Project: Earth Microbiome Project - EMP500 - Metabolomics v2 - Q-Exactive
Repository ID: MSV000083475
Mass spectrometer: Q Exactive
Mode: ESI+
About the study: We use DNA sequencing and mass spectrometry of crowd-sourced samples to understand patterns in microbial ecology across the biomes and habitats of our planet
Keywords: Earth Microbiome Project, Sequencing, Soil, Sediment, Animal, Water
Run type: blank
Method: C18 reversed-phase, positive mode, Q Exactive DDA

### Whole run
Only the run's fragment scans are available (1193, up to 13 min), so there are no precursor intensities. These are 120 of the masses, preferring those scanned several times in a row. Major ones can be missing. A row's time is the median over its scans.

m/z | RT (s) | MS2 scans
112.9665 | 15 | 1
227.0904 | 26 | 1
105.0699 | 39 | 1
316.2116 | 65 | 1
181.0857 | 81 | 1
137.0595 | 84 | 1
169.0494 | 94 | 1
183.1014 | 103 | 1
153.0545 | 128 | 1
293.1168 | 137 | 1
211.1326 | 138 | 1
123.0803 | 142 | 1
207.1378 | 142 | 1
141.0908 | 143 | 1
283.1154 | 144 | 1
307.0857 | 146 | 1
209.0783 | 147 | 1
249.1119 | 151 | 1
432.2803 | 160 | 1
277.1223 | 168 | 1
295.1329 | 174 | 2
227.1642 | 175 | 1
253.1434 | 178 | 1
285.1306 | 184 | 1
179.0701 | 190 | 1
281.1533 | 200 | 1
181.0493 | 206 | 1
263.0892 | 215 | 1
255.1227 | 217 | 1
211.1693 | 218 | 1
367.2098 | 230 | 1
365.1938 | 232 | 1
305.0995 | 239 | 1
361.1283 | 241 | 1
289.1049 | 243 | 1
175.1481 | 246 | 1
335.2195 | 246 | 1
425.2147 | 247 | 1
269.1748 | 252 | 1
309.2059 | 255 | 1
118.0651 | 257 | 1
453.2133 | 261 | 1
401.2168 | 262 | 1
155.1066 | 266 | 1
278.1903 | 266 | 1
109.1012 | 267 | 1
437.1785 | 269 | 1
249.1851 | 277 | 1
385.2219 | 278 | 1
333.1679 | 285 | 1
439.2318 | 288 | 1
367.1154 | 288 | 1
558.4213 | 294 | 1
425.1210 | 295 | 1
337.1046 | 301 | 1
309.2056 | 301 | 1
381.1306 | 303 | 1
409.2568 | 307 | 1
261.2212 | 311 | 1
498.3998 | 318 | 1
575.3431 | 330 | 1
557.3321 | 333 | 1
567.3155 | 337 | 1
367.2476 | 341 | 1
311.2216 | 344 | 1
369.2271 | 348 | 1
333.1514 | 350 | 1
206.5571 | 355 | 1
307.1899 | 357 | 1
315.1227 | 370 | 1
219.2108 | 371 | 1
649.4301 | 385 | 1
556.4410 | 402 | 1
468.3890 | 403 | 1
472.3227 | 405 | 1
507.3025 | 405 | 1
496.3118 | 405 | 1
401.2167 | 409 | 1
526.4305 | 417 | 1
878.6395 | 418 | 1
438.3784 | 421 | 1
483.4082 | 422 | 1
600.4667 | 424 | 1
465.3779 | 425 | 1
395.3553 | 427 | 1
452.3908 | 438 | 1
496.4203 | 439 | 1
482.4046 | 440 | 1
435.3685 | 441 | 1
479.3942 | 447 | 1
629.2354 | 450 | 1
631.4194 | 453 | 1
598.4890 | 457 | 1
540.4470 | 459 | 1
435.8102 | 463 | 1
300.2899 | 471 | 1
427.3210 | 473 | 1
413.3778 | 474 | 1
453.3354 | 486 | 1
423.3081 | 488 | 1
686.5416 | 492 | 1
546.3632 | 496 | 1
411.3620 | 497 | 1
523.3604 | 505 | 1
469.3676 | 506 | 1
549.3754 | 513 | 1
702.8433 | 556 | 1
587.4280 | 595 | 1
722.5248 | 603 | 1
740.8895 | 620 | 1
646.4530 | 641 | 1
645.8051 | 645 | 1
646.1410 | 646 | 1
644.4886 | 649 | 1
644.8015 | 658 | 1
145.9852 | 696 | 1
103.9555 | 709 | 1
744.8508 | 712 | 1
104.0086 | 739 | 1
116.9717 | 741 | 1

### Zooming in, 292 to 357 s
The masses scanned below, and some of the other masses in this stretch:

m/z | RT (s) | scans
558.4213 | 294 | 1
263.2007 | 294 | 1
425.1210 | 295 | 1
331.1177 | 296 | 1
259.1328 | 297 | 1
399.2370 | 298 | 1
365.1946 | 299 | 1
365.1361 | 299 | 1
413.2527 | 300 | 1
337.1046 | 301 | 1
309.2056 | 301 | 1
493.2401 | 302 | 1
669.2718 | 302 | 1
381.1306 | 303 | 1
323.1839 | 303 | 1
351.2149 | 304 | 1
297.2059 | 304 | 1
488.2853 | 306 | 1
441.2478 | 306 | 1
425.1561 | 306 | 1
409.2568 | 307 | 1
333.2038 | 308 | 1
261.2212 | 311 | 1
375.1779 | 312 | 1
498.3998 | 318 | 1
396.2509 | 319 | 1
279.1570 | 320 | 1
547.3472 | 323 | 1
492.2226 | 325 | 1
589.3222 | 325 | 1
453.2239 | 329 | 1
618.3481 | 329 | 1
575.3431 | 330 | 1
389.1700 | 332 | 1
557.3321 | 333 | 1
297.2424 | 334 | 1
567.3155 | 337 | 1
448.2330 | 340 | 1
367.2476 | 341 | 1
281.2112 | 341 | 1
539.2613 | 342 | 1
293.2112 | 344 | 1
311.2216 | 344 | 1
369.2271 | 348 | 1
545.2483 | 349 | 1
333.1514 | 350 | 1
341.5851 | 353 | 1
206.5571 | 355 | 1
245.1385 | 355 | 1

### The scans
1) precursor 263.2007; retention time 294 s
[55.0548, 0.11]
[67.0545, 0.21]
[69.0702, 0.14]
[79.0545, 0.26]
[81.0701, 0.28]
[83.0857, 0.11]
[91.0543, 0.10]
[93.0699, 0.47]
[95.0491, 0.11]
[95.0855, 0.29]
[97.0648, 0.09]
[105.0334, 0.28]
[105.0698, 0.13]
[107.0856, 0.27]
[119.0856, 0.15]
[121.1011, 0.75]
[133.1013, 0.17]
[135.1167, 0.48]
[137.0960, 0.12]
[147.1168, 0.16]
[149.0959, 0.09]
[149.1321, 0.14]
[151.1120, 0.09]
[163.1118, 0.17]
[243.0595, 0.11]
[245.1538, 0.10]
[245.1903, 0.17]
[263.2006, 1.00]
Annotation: A weak lead: FA 17:3;O, C17H28O3, [M+H-H2O]+.
Assigned peaks: 55.0548 = C4H7+; 67.0545 = C5H7+; 69.0702 = C5H9+; 79.0545 = C6H7+; 81.0701 = C6H9+; 83.0857 = C6H11+; 91.0543 = C7H7+; 93.0699 = C7H9+; 95.0491 = C6H7O+; 95.0855 = C7H11+; 97.0648 = C6H9O+; 105.0334 = C7H5O+; 105.0698 = C8H9+; 107.0856 = C8H11+; 119.0856 = C9H11+; 121.1011 = C9H13+; 133.1013 = C10H13+; 135.1167 = C10H15+; 137.0960 = C9H13O+; 147.1168 = C11H15+; 149.0959 = C10H13O+; 149.1321 = C11H17+; 151.1120 = C10H15O+; 163.1118 = C11H15O+; 245.1903 = C17H25O+ (loss of H2O); 263.2006 = C17H27O2+ (precursor)

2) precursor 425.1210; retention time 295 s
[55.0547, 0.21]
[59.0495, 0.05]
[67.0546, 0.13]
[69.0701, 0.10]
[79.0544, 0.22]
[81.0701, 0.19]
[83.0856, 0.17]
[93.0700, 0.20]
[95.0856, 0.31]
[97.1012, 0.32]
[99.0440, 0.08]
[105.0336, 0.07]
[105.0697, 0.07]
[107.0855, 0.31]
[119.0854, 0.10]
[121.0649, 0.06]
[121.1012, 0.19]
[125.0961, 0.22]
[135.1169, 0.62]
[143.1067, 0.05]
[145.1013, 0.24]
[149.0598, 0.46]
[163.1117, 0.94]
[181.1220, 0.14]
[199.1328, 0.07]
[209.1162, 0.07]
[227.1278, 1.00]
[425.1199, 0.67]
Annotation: Fragments with one fitting formula: 163.1117 C11H15O+, 145.1013 C11H13+, 143.1067 C8H15O2+, 135.1169 C10H15+, 125.0961 C8H13O+, 121.1012 C9H13+, 121.0649 C8H9O+, 119.0854 C9H11+, 107.0855 C8H11+, 105.0697 C8H9+, 99.0440 C5H7O2+, 97.1012 C7H13+, 95.0856 C7H11+, 93.0700 C7H9+, 83.0856 C6H11+, 81.0701 C6H9+, 79.0544 C6H7+, 69.0701 C5H9+, 67.0546 C5H7+, 59.0495 C3H7O+, 55.0547 C4H7+. Candidate ion formulas, none certain: C16H26O11P+ 0.49; C21H22NaO8+ 0.17. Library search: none.

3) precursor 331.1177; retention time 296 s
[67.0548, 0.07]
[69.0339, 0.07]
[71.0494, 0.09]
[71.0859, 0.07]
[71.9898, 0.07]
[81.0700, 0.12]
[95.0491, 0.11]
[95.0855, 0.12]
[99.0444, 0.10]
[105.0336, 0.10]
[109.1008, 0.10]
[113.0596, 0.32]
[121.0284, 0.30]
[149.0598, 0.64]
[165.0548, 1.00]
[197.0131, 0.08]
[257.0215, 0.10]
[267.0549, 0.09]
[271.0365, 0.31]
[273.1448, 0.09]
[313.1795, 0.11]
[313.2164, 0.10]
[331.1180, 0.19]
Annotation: Best ion formula, uncertain: C18H19O6+.
Assigned peaks: 67.0548 = C5H7+; 69.0339 = C4H5O+; 71.0494 = C4H7O+; 71.0859 = C5H11+; 81.0700 = C6H9+; 95.0491 = C6H7O+; 95.0855 = C7H11+; 99.0444 = C5H7O2+; 105.0336 = C7H5O+; 109.1008 = C8H13+; 113.0596 = C6H9O2+; 121.0284 = C7H5O2+; 149.0598 = C9H9O2+; 165.0548 = C9H9O3+; 331.1180 = C18H19O6+ (precursor)
Possible structures for C18H18O6 [M+H]+ (probability): O=C(OCCOCCOC(=O)c1ccc(O)cc1)c1ccccc1 (in silico) (9%); O=C(OCCOCCOC(=O)c1ccccc1O)c1ccccc1 (in silico) (8%); none of these (83%)

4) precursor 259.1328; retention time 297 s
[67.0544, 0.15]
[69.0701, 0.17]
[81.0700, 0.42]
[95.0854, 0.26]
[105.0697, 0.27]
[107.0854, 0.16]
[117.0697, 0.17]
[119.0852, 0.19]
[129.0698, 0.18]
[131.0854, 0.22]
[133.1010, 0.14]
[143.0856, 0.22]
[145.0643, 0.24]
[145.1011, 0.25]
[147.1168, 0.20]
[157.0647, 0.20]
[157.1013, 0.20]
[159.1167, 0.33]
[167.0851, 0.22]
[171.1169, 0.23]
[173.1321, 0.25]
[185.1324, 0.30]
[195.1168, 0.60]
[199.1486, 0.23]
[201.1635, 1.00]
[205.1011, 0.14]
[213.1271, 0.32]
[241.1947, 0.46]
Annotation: The ion is C16H19O3+. A better scan would help confirm this.
Assigned peaks: 67.0544 = C5H7+; 69.0701 = C5H9+; 81.0700 = C6H9+; 95.0854 = C7H11+; 105.0697 = C8H9+; 107.0854 = C8H11+; 117.0697 = C9H9+; 119.0852 = C9H11+; 129.0698 = C10H9+; 131.0854 = C10H11+; 133.1010 = C10H13+; 143.0856 = C11H11+; 145.0643 = C10H9O+; 145.1011 = C11H13+; 147.1168 = C11H15+; 157.0647 = C11H9O+; 157.1013 = C12H13+; 159.1167 = C12H15+; 167.0851 = C13H11+ (loss of C3H8O3); 171.1169 = C13H15+ (loss of C3H4O3); 173.1321 = C13H17+ (loss of C3H2O3); 185.1324 = C14H17+ (loss of C2H2O3); 195.1168 = C15H15+ (loss of CH2O2 + H2O); 205.1011 = C16H13+ (loss of 3 H2O); 213.1271 = C15H17O+ (loss of CH2O2)
Possible structures (probability): COC(=O)C=C(C)C#CC1(O)C(C)=CC(=O)CC1(C)C as [M+H-H2O]+ (6%); COC(=O)C(C)C1=CC2=C(C)C(=O)C=CC2(C)CC1O as [M+H-H2O]+ (4%); C=C1C2=CC(=C(C)C(=O)OC)C(=O)CC2(C)C2CC12 as [M+H]+ (4%); none of these (86%)

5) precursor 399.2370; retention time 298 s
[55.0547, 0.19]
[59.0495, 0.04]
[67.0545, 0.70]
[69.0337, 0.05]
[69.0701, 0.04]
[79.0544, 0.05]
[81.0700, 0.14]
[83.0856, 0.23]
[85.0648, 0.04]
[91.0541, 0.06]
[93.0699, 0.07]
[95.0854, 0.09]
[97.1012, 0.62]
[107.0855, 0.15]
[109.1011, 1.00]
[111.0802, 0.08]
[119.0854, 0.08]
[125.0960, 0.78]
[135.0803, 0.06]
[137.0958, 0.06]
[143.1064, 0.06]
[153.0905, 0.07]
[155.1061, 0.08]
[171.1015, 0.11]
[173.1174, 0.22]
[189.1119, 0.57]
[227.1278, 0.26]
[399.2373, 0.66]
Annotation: C21H35O7+; most likely C21H34O7 as [M+H]+. No structure assigned.
Assigned peaks: 55.0547 = C4H7+; 67.0545 = C5H7+; 69.0337 = C4H5O+; 79.0544 = C6H7+; 81.0700 = C6H9+; 83.0856 = C6H11+; 91.0541 = C7H7+; 93.0699 = C7H9+; 95.0854 = C7H11+; 97.1012 = C7H13+; 107.0855 = C8H11+; 109.1011 = C8H13+; 111.0802 = C7H11O+; 119.0854 = C9H11+; 125.0960 = C8H13O+; 135.0803 = C9H11O+; 137.0958 = C9H13O+; 143.1064 = C8H15O2+; 153.0905 = C9H13O2+; 155.1061 = C9H15O2+; 171.1015 = C9H15O3+; 173.1174 = C9H17O3+; 189.1119 = C9H17O4+; 227.1278 = C12H19O4+; 399.2373 = C21H35O7+ (precursor)

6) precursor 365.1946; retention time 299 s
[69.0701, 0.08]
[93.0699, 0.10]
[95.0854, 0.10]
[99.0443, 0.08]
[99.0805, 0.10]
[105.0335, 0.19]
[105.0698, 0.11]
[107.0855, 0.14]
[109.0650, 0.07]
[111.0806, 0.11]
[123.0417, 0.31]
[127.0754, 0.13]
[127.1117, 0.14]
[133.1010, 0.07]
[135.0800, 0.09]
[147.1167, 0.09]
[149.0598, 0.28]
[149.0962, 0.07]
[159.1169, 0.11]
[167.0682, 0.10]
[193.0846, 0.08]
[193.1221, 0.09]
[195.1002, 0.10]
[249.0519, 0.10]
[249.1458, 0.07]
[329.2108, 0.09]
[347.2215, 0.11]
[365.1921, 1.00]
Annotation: Best ion formula, uncertain: C18H30NaO6+.
Assigned peaks: 69.0701 = C5H9+; 93.0699 = C7H9+; 95.0854 = C7H11+; 99.0443 = C5H7O2+; 99.0805 = C6H11O+; 105.0335 = C7H5O+; 105.0698 = C8H9+; 107.0855 = C8H11+; 109.0650 = C7H9O+; 111.0806 = C7H11O+; 123.0417 = C5H8NaO2+; 127.0754 = C7H11O2+; 127.1117 = C8H15O+; 133.1010 = C10H13+; 135.0800 = C9H11O+; 147.1167 = C11H15+; 149.0598 = C9H9O2+; 149.0962 = C10H13O+; 159.1169 = C12H15+; 167.0682 = C7H12NaO3+; 193.1221 = C12H17O2+; 249.1458 = C13H22NaO3+; 365.1921 = C18H30NaO6+ (precursor)

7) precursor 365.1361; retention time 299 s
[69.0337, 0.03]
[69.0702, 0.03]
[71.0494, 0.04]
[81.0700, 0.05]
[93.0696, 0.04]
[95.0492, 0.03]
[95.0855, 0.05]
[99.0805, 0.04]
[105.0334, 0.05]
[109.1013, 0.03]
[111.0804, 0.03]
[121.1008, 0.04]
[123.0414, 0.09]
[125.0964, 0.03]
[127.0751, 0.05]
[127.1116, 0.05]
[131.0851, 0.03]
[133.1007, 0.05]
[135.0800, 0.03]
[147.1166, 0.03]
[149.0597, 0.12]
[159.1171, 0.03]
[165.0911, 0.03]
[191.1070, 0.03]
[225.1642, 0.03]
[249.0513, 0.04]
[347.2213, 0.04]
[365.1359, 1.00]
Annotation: Best ion formula, uncertain: C20H22NaO5+.
Assigned peaks: 69.0337 = C4H5O+; 69.0702 = C5H9+; 71.0494 = C4H7O+; 81.0700 = C6H9+; 93.0696 = C7H9+; 95.0492 = C6H7O+; 95.0855 = C7H11+; 99.0805 = C6H11O+; 105.0334 = C7H5O+; 109.1013 = C8H13+; 111.0804 = C7H11O+; 121.1008 = C9H13+; 123.0414 = C5H8NaO2+; 125.0964 = C8H13O+; 127.0751 = C7H11O2+; 127.1116 = C8H15O+; 131.0851 = C10H11+; 133.1007 = C10H13+; 135.0800 = C9H11O+; 147.1166 = C11H15+; 149.0597 = C9H9O2+; 159.1171 = C12H15+; 165.0911 = C10H13O2+; 191.1070 = C12H15O2+; 225.1642 = C17H21+; 249.0513 = C14H10NaO3+; 365.1359 = C20H22NaO5+ (precursor)

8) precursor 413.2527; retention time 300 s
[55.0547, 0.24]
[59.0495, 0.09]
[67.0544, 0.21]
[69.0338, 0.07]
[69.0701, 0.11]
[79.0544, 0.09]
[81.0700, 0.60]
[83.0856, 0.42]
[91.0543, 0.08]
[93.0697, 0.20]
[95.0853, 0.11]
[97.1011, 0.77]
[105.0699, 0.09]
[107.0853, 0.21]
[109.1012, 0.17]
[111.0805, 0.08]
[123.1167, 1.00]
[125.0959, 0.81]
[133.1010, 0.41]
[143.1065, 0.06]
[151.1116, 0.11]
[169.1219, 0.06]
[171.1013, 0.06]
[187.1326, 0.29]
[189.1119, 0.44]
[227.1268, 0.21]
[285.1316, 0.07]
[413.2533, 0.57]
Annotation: Best ion formula, uncertain: C22H37O7+.
Assigned peaks: 55.0547 = C4H7+; 59.0495 = C3H7O+; 67.0544 = C5H7+; 69.0338 = C4H5O+; 69.0701 = C5H9+; 79.0544 = C6H7+; 81.0700 = C6H9+; 83.0856 = C6H11+; 91.0543 = C7H7+; 93.0697 = C7H9+; 95.0853 = C7H11+; 97.1011 = C7H13+; 105.0699 = C8H9+; 107.0853 = C8H11+; 109.1012 = C8H13+; 111.0805 = C7H11O+; 123.1167 = C9H15+; 125.0959 = C8H13O+; 133.1010 = C10H13+; 143.1065 = C8H15O2+; 151.1116 = C10H15O+; 169.1219 = C10H17O2+; 171.1013 = C9H15O3+; 187.1326 = C10H19O3+; 189.1119 = C9H17O4+; 227.1268 = C12H19O4+; 413.2533 = C22H37O7+ (precursor)

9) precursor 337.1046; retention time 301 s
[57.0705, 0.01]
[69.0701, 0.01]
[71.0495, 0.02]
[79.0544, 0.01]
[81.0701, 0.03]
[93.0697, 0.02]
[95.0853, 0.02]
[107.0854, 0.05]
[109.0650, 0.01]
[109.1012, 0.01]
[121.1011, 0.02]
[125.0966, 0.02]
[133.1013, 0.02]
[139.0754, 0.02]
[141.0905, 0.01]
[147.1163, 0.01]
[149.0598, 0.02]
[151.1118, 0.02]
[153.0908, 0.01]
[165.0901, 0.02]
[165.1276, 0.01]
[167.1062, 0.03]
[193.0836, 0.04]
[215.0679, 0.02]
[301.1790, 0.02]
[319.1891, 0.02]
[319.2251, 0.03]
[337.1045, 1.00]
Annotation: Best ion formula, uncertain: C18H18NaO5+.
Assigned peaks: 57.0705 = C4H9+; 69.0701 = C5H9+; 71.0495 = C4H7O+; 79.0544 = C6H7+; 81.0701 = C6H9+; 93.0697 = C7H9+; 95.0853 = C7H11+; 107.0854 = C8H11+; 109.0650 = C7H9O+; 109.1012 = C8H13+; 121.1011 = C9H13+; 125.0966 = C8H13O+; 133.1013 = C10H13+; 139.0754 = C8H11O2+; 141.0905 = C8H13O2+; 147.1163 = C11H15+; 149.0598 = C9H9O2+; 151.1118 = C10H15O+; 153.0908 = C9H13O2+; 165.0901 = C10H13O2+; 167.1062 = C10H15O2+; 215.0679 = C11H12NaO3+; 337.1045 = C18H18NaO5+ (precursor)

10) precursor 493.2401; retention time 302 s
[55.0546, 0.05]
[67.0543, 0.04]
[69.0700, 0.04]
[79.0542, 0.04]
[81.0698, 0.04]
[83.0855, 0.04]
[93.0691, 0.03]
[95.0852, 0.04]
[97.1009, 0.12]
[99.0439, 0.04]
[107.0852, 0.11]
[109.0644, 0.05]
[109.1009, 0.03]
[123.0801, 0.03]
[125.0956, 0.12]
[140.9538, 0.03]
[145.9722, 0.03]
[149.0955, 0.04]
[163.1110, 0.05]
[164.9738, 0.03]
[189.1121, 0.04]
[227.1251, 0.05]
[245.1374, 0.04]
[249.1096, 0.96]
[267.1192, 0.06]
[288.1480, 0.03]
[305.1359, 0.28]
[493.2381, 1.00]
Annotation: C24H38NaO9+; most likely C24H38O9 as [M+Na]+. No structure assigned.
Assigned peaks: 55.0546 = C4H7+; 67.0543 = C5H7+; 69.0700 = C5H9+; 97.1009 = C7H13+; 99.0439 = C5H7O2+; 107.0852 = C8H11+; 109.0644 = C7H9O+; 125.0956 = C8H13O+; 163.1110 = C11H15O+; 227.1251 = C10H20NaO4+; 249.1096 = C12H18NaO4+; 267.1192 = C12H20NaO5+; 305.1359 = C15H22NaO5+; 493.2381 = C24H38NaO9+ (precursor)

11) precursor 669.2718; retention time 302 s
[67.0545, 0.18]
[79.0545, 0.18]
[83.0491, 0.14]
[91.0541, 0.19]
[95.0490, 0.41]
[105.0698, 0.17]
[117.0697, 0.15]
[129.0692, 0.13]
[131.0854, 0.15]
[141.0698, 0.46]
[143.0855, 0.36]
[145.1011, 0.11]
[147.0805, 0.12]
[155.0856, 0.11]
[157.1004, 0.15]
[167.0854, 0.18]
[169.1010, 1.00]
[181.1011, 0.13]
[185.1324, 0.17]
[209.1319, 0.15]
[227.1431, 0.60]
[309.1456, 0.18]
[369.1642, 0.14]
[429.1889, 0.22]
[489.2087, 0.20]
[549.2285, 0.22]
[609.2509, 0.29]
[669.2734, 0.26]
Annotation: C30H46NaO15+; most likely C30H46O15 as [M+Na]+. No structure assigned. Another ion of the same compound would help confirm this.
Assigned peaks: 67.0545 = C5H7+; 79.0545 = C6H7+; 83.0491 = C5H7O+; 91.0541 = C7H7+; 95.0490 = C6H7O+; 105.0698 = C8H9+; 117.0697 = C9H9+; 129.0692 = C10H9+; 131.0854 = C10H11+; 141.0698 = C11H9+; 143.0855 = C11H11+; 145.1011 = C11H13+; 147.0805 = C10H11O+; 155.0856 = C12H11+; 157.1004 = C12H13+; 167.0854 = C13H11+; 169.1010 = C13H13+; 181.1011 = C14H13+; 185.1324 = C14H17+; 209.1319 = C16H17+; 227.1431 = C16H19O+; 309.1456 = C18H22NaO3+; 429.1889 = C22H30NaO7+; 489.2087 = C24H34NaO9+; 609.2509 = C28H42NaO13+ (loss of C2H4O2); 669.2734 = C30H46NaO15+ (precursor)

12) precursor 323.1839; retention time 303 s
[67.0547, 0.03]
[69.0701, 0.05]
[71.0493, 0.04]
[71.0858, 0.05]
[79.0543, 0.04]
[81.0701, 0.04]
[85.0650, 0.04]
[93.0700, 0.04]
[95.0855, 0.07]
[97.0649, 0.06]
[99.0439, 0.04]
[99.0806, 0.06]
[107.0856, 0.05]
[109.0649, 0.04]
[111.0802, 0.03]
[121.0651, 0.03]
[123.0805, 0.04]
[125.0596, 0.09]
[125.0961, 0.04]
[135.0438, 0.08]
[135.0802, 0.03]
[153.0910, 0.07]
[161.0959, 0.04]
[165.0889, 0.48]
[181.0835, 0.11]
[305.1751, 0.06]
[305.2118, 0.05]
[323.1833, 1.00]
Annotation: The ion is C18H27O5+. Another ion of the same compound would help confirm this.

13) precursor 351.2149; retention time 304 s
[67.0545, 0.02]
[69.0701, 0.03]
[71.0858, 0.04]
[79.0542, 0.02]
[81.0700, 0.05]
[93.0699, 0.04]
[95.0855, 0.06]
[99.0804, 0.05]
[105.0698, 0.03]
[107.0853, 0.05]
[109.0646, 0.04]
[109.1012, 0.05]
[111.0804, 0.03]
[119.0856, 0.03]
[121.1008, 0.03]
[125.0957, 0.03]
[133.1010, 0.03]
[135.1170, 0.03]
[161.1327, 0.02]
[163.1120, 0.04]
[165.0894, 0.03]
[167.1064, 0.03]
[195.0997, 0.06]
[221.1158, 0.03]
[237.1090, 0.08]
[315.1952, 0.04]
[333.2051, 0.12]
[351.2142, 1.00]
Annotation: Losses from the precursor: H2O to 333.2051. Fragments with one fitting formula: 163.1120 C11H15O+, 161.1327 C12H17+, 135.1170 C10H15+, 133.1010 C10H13+, 125.0957 C8H13O+, 121.1008 C9H13+, 119.0856 C9H11+, 111.0804 C7H11O+, 109.1012 C8H13+, 109.0646 C7H9O+, 107.0853 C8H11+, 105.0698 C8H9+, 99.0804 C6H11O+, 95.0855 C7H11+, 93.0699 C7H9+, 81.0700 C6H9+, 79.0542 C6H7+, 71.0858 C5H11+, 69.0701 C5H9+, 67.0545 C5H7+. No confident formula. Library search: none.

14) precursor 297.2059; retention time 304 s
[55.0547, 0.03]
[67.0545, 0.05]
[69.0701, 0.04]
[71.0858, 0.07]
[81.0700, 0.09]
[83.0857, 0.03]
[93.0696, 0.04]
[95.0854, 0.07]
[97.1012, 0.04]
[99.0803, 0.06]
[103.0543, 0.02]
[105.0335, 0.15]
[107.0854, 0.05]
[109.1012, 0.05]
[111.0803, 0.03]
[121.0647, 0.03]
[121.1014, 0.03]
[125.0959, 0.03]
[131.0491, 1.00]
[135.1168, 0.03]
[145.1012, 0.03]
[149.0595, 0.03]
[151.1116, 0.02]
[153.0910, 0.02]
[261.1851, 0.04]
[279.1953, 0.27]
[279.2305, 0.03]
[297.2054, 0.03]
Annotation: Best ion formula, uncertain: C17H29O4+.
Assigned peaks: 67.0545 = C5H7+; 71.0858 = C5H11+; 81.0700 = C6H9+; 93.0696 = C7H9+; 95.0854 = C7H11+; 99.0803 = C6H11O+; 105.0335 = C7H5O+; 107.0854 = C8H11+; 109.1012 = C8H13+; 131.0491 = C9H7O+; 279.1953 = C17H27O3+ (loss of H2O); 297.2054 = C17H29O4+ (precursor)

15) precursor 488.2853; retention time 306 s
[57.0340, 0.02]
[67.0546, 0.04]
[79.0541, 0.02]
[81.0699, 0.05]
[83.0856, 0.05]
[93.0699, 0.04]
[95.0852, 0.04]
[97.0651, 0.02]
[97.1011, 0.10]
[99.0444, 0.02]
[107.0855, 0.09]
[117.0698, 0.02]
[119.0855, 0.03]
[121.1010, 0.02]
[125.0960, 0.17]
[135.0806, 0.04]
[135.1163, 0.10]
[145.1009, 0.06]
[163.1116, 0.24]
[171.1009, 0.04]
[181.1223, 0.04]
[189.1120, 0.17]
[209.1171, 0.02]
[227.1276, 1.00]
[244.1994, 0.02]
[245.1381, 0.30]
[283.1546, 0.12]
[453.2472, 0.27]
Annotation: Appears at about the same time as scan 10, and together they fit one molecule, C24H38O9, as [M+Na]+ there and [M+NH4]+ here. That would make the ion C24H42NO9+.
Assigned peaks: 81.0699 = C6H9+; 83.0856 = C6H11+; 93.0699 = C7H9+; 97.1011 = C7H13+; 107.0855 = C8H11+; 125.0960 = C8H13O+; 135.1163 = C10H15+; 145.1009 = C11H13+; 163.1116 = C11H15O+; 181.1223 = C11H17O2+; 189.1120 = C9H17O4+; 227.1276 = C12H19O4+; 245.1381 = C12H21O5+; 283.1546 = C15H23O5+; 453.2472 = C24H37O8+ (loss of H2O + NH3)

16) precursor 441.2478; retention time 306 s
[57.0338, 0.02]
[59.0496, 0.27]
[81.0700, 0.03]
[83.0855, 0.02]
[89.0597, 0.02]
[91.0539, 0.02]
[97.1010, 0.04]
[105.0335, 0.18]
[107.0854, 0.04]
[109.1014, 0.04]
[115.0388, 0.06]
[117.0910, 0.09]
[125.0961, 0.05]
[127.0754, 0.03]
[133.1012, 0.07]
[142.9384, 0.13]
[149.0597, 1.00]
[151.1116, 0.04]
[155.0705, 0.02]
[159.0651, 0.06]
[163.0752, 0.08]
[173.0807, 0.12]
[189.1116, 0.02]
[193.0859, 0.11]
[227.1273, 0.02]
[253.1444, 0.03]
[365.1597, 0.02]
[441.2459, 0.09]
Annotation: Candidate ion formulas, none certain: C23H37O8+ 0.80. If C23H37O8+: peaks explained: 193.0859 C11H13O3+, 173.0807 C8H13O4+, 163.0752 C10H11O2+, 159.0651 C7H11O4+, 151.1116 C10H15O+, 149.0597 C9H9O2+, 133.1012 C10H13+, 125.0961 C8H13O+, 117.0910 C6H13O2+, 115.0388 C5H7O3+, 109.1014 C8H13+, 107.0854 C8H11+, 105.0335 C7H5O+, 59.0496 C3H7O+. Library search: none.

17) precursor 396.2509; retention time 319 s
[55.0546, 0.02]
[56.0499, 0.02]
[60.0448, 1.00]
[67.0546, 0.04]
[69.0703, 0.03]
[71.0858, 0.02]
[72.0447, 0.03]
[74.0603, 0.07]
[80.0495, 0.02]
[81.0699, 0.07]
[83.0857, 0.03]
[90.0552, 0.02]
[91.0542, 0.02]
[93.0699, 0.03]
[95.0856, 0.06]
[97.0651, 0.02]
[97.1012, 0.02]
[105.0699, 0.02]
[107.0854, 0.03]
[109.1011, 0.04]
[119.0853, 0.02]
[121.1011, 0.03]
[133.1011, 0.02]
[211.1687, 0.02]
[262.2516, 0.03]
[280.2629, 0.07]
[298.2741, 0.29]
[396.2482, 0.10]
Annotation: A weak lead: SPBP 18:1;O3, C18H38NO6P, [M+H]+.
Assigned peaks: 60.0448 = C2H6NO+; 74.0603 = C3H8NO+; 81.0699 = C6H9+; 95.0856 = C7H11+; 298.2741 = C18H36NO2+ (loss of H3PO4); 396.2482 = C18H39NO6P+ (precursor)

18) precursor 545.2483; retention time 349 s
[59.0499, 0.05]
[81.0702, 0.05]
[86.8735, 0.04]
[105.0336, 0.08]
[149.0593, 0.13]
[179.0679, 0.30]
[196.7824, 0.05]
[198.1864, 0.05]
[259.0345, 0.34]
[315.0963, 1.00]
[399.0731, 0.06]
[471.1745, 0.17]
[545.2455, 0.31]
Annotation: Candidate ion formulas, none certain: C24H43NaO10P+ 0.41. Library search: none.

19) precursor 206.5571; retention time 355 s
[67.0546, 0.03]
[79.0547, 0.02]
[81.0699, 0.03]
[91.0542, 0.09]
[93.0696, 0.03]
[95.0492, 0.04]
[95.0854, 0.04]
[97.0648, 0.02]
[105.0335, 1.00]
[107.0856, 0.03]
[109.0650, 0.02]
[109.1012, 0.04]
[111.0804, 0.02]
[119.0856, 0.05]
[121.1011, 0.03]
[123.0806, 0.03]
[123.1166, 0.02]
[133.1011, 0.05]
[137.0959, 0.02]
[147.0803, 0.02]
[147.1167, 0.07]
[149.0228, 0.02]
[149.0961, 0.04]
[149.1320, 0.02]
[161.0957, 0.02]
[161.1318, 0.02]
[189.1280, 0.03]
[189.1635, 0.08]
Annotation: No confident formula. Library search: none.

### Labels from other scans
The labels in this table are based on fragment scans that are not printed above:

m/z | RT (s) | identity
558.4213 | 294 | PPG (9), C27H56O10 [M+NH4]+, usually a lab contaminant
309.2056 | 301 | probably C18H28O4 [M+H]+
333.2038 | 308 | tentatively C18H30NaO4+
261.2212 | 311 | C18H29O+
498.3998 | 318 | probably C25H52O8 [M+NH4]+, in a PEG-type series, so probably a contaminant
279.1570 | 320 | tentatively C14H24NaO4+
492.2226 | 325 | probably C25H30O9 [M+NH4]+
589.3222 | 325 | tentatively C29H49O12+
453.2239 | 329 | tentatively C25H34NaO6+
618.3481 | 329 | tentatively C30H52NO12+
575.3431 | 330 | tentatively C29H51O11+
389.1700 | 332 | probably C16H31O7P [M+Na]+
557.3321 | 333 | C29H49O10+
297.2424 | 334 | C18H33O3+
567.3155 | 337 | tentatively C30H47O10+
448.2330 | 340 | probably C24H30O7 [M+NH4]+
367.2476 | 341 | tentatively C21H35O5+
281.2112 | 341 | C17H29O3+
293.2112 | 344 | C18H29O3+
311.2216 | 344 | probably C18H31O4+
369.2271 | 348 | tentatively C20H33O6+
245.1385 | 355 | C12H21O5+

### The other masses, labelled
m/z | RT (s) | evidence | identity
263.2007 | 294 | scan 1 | tentatively FA 17:3;O, C17H28O3 [M+H-H2O]+
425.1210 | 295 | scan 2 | unlabelled
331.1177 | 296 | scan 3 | tentatively C18H19O6+
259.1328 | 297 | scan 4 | probably C16H19O3+
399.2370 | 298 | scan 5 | probably C21H34O7 [M+H]+
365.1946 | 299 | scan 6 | tentatively C18H30NaO6+
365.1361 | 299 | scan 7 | tentatively C20H22NaO5+
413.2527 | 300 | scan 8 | tentatively C22H37O7+
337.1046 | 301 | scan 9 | tentatively C18H18NaO5+
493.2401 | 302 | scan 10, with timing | probably [M+Na]+ of the molecule that gives 488.2853 (C24H38O9)
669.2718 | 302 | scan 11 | probably C30H46O15 [M+Na]+
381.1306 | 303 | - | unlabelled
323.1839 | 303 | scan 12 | probably C18H27O5+
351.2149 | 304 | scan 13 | unlabelled
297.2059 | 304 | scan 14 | tentatively C17H29O4+
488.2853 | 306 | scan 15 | probably C24H38O9 [M+NH4]+
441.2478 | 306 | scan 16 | unlabelled
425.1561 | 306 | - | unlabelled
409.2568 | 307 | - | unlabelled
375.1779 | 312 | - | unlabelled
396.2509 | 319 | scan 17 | tentatively SPBP 18:1;O3, C18H38NO6P [M+H]+
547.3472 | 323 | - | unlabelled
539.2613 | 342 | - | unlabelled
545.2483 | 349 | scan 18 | unlabelled
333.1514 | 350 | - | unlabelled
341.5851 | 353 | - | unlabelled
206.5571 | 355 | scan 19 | unlabelled

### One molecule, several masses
- At 306 s, 2 masses probably come from one molecule, C24H38O9: 488.2853 [M+NH4]+ and 493.2401 [M+Na]+.